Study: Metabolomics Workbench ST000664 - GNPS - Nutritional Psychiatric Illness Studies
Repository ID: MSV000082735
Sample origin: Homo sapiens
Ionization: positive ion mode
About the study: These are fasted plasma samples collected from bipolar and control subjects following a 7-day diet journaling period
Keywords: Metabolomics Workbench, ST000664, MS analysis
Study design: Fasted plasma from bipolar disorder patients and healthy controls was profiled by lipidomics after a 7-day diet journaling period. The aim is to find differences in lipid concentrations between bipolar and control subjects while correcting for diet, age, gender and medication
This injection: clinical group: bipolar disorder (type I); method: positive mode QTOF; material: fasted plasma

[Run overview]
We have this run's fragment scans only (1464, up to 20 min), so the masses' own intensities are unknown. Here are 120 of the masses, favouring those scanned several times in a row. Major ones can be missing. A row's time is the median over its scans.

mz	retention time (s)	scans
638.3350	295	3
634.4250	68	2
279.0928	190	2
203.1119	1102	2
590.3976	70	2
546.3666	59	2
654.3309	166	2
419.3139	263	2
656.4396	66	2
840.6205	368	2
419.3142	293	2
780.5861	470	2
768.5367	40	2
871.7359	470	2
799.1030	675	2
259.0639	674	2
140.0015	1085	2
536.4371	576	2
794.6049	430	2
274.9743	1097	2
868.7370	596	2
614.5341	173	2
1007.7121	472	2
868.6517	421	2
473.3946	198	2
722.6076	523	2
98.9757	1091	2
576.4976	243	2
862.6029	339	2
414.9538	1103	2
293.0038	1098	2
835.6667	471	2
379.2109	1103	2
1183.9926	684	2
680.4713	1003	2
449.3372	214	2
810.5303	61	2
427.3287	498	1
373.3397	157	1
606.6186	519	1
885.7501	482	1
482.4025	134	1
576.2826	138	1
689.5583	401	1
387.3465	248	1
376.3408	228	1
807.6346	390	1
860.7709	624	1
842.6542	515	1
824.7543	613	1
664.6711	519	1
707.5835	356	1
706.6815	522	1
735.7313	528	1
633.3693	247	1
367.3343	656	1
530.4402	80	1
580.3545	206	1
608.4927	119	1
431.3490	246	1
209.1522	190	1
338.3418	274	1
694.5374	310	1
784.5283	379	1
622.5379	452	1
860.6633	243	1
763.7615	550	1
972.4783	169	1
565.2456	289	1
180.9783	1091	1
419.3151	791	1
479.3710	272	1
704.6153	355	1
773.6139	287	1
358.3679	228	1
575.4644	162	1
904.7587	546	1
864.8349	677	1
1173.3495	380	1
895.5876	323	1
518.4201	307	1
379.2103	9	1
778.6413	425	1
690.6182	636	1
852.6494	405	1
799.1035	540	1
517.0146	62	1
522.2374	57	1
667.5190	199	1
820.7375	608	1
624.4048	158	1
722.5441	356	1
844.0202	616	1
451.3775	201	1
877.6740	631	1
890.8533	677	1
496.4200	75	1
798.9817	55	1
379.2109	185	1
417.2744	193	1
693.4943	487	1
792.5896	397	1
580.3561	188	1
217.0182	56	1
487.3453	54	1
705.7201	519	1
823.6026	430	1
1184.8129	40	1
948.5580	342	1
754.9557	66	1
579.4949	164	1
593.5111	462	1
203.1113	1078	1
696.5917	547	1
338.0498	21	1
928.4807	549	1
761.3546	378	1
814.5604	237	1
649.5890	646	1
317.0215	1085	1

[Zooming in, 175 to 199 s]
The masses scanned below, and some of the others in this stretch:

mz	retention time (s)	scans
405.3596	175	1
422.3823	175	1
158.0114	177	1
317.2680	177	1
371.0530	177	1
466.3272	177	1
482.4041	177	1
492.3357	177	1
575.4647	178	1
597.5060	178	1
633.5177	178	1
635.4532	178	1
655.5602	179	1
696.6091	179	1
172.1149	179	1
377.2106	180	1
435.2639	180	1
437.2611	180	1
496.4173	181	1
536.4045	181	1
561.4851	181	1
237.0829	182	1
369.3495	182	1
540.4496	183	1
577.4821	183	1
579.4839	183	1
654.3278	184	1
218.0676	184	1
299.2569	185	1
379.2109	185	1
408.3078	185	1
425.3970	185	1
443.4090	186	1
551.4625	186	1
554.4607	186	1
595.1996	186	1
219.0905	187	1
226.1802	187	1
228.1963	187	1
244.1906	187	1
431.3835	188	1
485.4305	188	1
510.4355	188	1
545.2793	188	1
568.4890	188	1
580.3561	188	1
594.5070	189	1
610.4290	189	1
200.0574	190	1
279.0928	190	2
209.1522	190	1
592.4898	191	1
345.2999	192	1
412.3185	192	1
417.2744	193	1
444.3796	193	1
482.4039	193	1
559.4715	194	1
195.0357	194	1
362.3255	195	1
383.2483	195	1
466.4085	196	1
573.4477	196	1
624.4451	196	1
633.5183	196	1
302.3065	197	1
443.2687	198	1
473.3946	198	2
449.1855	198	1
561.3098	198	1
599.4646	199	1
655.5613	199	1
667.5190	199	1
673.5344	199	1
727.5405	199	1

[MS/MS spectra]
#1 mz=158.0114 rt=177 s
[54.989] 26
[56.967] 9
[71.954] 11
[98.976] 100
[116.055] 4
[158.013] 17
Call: Likely inorganic or metal-containing ion.

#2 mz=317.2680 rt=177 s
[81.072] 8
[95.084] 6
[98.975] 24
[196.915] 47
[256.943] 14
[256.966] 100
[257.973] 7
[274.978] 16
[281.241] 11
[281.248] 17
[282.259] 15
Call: Ion C18H37O4+, likely [M+H]+ of C18H36O4; structure open. Much of the strong signal is not assigned to this ion.

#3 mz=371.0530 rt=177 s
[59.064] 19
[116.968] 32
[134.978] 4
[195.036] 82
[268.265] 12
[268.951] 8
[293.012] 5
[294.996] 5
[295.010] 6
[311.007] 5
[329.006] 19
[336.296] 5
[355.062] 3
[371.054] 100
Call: Likely metal adduct ion. A better scan would help confirm this.

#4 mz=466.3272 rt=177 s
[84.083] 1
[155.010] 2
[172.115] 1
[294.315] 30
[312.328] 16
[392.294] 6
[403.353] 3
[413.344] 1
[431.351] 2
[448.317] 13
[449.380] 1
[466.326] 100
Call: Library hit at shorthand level: LPE O-18:1 | C23H48NO6P | [M+H]+. Double-bond position and branching are not determined.
Assigned peaks:
155.010 C3H8O5P+
294.315 C20H40N+
392.294 C20H43NO4P+
466.326 C23H49NO6P+ (precursor)

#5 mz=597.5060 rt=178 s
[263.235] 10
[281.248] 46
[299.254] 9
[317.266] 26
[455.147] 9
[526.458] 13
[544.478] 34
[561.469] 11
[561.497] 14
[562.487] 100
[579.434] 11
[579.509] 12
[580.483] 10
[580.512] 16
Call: Ion formula probably C36H69O6+. A better scan would help confirm this.

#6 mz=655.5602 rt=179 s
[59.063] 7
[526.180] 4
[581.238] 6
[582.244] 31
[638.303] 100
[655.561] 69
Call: The ion is C38H75N2O6+. Another ion of the same compound would help confirm this. Much of the strong signal is not assigned to this ion.

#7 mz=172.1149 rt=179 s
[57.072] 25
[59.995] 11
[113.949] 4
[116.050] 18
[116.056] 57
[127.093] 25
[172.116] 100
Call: Ion formula probably C9H18NS+. This spectrum alone may not be enough to confirm it. Much of the strong signal is not assigned to this ion.

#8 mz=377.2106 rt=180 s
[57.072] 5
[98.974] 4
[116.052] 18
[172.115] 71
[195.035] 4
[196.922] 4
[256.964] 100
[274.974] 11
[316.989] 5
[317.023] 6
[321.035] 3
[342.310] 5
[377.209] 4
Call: Ion formula probably C18H37N2S3+. Much of the strong signal is not assigned to this ion.

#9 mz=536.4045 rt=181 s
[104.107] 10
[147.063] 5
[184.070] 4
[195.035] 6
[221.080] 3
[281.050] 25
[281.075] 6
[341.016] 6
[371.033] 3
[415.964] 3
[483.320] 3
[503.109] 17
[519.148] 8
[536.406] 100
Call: Ion formula probably C28H59NO6P+. A better scan would help confirm this.

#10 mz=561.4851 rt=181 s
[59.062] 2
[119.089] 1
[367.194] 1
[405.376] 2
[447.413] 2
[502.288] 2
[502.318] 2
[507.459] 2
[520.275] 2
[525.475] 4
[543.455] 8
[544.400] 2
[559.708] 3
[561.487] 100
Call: Not annotated.

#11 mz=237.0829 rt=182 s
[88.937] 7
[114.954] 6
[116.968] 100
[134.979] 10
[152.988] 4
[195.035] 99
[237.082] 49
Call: Likely inorganic or metal-containing ion.

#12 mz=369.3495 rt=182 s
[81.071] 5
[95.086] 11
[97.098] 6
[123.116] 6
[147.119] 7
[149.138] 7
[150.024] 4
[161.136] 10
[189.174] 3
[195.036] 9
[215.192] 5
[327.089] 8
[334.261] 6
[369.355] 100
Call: Ion formula probably C27H45+. A better scan would help confirm this.

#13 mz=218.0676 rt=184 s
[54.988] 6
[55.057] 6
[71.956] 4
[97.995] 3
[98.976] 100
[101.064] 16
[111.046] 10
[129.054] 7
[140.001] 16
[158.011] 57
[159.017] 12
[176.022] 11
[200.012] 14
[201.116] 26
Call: Reads as calcium adduct ion (CaC5H17NO4Na+).

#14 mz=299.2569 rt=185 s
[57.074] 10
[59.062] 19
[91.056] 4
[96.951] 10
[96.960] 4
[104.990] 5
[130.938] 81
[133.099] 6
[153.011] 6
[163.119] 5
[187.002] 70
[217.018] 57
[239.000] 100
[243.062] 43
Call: Ion formula probably C18H35O3+. Much of the strong signal is not assigned to this ion.

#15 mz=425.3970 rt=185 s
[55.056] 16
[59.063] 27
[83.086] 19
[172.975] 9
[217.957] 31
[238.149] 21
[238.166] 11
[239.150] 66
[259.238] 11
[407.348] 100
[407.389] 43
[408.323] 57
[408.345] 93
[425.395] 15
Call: Neutral losses: H2O to 407.389. Small ions: 83.086 C6H11+.

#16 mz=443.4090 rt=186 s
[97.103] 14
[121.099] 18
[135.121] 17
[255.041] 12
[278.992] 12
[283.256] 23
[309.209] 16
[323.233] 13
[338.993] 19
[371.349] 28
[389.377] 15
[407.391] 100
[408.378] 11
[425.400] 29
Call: The ion is C27H55O4+.

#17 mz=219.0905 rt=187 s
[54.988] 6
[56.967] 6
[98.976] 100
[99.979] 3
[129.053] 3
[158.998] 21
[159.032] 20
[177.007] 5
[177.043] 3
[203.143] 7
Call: Likely metal adduct ion.

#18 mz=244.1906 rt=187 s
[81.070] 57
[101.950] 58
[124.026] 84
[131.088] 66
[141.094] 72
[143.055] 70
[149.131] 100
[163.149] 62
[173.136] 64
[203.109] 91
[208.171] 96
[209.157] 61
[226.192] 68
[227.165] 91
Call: Neutral losses: NH3 to 227.165, 2 H2O to 208.171. Small ions: 81.070 C6H9+.

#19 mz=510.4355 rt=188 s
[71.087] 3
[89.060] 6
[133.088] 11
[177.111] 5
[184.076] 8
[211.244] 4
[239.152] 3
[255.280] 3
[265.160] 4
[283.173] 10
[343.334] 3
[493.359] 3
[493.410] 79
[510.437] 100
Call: Ion formula probably C27H60NO7+. This spectrum alone may not be enough to confirm it.
Assigned peaks:
211.244 C15H31+
493.410 C27H57O7+
510.437 C27H60NO7+ (precursor)
Possible structures for C27H56O7 [M+NH4]+ (probability):
CCCCCCCCCCCCCCCOCCOCCOCCOCCOCCOCCO: 0.23
something else: 0.77

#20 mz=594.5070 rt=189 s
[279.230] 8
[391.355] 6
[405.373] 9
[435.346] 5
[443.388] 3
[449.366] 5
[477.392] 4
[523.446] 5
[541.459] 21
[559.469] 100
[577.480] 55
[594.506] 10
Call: Ion formula probably C36H68NO5+. Another ion of the same compound would help confirm this.

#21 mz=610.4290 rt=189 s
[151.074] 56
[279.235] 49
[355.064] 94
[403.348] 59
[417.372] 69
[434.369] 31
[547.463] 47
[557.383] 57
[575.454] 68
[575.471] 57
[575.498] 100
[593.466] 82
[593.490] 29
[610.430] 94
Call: The ion is C34H60NO8+. A better scan would help confirm this.

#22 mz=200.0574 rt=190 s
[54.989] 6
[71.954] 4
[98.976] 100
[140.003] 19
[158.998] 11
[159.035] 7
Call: Reads as calcium adduct ion (CaC7H14NO3+).

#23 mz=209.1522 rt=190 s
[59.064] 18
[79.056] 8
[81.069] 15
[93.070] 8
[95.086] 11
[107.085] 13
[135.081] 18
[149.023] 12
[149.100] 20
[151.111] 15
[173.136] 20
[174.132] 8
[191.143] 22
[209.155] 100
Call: Ion formula probably C13H21O2+.

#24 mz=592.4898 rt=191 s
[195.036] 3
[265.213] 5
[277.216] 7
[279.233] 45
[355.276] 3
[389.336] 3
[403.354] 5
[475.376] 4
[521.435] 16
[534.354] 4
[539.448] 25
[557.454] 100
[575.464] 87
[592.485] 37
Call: Ion formula probably C36H66NO5+. A better scan would help confirm this.

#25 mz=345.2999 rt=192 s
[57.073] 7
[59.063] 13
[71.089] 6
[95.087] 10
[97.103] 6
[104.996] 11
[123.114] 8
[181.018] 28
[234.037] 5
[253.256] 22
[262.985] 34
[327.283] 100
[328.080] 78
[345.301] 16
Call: Ion formula probably C20H41O4+. Much of the strong signal is not assigned to this ion.

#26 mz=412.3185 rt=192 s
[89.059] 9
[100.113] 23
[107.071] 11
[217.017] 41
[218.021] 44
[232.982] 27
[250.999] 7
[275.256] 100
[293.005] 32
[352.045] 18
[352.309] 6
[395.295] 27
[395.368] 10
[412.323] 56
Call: Neutral losses: NH3 to 395.295. Small ions: 107.071 C4H11O3+, 100.113 C6H14N+, 89.059 C4H9O2+.

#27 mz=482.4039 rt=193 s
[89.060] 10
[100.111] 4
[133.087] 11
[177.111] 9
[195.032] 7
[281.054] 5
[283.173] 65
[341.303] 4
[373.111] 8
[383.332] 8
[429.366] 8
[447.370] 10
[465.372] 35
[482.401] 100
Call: Neutral losses: H2O + NH3 to 447.370. Small ions: 89.060 C4H9O2+.

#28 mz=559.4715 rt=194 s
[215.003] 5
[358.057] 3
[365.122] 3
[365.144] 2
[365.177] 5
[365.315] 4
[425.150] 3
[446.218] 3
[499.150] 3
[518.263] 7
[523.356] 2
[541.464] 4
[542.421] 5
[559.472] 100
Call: Neutral losses: H2O to 541.464.

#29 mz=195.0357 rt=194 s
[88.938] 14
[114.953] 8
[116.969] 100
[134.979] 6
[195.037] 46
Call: Likely inorganic or metal-containing ion.

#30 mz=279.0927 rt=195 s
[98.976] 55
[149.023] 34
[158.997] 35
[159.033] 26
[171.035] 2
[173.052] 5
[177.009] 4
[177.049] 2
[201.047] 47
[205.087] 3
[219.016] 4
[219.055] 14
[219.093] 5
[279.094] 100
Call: The ion is C18H16OP+. Much of the strong signal is not assigned to this ion.

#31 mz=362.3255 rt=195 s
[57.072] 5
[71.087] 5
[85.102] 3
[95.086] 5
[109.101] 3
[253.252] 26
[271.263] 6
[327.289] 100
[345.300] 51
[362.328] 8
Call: Probably MG 17:0, C20H40O4, as [M+NH4]+.
Assigned peaks:
95.086 C7H11+
253.252 C17H33O+
271.263 C17H35O2+
327.289 C20H39O3+
345.300 C20H41O4+
362.328 C20H44NO4+ (precursor)

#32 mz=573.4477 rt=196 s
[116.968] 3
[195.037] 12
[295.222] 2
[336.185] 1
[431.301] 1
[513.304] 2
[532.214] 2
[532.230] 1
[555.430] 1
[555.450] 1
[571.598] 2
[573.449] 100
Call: Ion formula probably C34H62NaO5+. Another ion of the same compound would help confirm this.

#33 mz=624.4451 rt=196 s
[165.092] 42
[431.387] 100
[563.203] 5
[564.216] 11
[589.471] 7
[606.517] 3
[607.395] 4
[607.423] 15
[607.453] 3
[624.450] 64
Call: Ion C35H62NO8+, likely [M+NH4]+ of C35H58O8; structure open. A better scan would help confirm this.
Assigned peaks:
165.092 C10H13O2+
431.387 C29H51O2+
607.423 C35H59O8+
624.450 C35H62NO8+ (precursor)
Possible structures for C35H58O8 [M+NH4]+ (probability):
Cc1c(C)c2c(c(C)c1OC1OC(C(=O)O)C(O)C(O)C1O)CCC(C)(CCCC(C)CCCC(C)CCCC(C)C)O2 (in silico): 0.19
something else: 0.81

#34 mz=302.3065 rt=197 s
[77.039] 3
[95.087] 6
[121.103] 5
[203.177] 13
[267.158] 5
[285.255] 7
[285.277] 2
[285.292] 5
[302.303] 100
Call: Small ions: 95.087 C7H11+, 77.039 C6H5+.

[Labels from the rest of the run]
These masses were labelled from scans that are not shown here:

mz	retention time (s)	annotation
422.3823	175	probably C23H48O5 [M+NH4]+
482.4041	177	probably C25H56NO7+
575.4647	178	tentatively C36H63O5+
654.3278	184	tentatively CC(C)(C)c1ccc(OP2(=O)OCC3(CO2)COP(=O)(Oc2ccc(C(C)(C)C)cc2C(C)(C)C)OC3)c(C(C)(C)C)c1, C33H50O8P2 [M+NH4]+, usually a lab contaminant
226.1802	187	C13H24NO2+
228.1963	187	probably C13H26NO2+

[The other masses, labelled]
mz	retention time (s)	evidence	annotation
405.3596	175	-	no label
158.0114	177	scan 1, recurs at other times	probably an inorganic or metal-containing ion (perhaps background, or a peak's tail)
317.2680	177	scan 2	probably C18H36O4 [M+H]+ (the spectrum may be mixed)
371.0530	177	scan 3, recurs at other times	probably a metal adduct ion (perhaps background, or a peak's tail)
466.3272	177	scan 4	putatively LPE O-18:1, C23H48NO6P [M+H]+
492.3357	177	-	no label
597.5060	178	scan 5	tentatively C36H69O6+
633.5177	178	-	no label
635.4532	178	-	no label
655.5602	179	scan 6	probably C38H75N2O6+ (the spectrum may be mixed)
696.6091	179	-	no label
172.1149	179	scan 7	tentatively C9H18NS+ (the spectrum may be mixed)
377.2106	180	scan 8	tentatively C18H37N2S3+ (the spectrum may be mixed)
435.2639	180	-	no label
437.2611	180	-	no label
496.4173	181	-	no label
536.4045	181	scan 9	tentatively C28H59NO6P+
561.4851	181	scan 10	no label
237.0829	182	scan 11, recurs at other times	probably an inorganic or metal-containing ion (perhaps background, or a peak's tail)
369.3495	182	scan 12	tentatively C27H45+
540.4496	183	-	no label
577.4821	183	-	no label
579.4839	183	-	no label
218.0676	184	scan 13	probably a calcium adduct ion
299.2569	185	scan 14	tentatively C18H35O3+ (the spectrum may be mixed)
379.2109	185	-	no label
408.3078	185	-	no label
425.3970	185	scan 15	no label
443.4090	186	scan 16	probably C27H55O4+
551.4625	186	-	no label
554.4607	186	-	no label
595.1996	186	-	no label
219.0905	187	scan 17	probably a metal adduct ion
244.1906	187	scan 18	no label
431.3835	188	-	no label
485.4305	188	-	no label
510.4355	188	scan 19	tentatively C27H60NO7+
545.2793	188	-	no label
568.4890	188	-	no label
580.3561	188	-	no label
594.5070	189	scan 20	tentatively C36H68NO5+
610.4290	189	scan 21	probably C34H60NO8+
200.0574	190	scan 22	probably a calcium adduct ion
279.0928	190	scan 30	probably C18H16OP+ (the spectrum may be mixed)
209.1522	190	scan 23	tentatively C13H21O2+
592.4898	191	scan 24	tentatively C36H66NO5+
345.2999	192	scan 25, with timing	probably [M+H]+ of the molecule that gives 362.3255 (likely MG 17:0)
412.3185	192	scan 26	no label
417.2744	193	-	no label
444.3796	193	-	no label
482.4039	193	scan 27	no label
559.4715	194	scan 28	no label
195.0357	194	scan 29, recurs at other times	probably an inorganic or metal-containing ion (perhaps background, or a peak's tail)
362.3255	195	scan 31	likely MG 17:0, C20H40O4 [M+NH4]+
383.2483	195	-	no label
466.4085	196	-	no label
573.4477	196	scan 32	tentatively C34H62NaO5+
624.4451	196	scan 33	probably C35H58O8 [M+NH4]+
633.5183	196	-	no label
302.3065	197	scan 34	no label
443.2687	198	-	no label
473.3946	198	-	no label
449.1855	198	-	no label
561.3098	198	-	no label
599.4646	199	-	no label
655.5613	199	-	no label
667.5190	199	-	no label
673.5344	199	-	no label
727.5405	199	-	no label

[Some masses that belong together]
- At 195 s, 2 masses probably come from one molecule, likely MG 17:0 (C20H40O4): 362.3255 [M+NH4]+ and 345.2999 [M+H]+.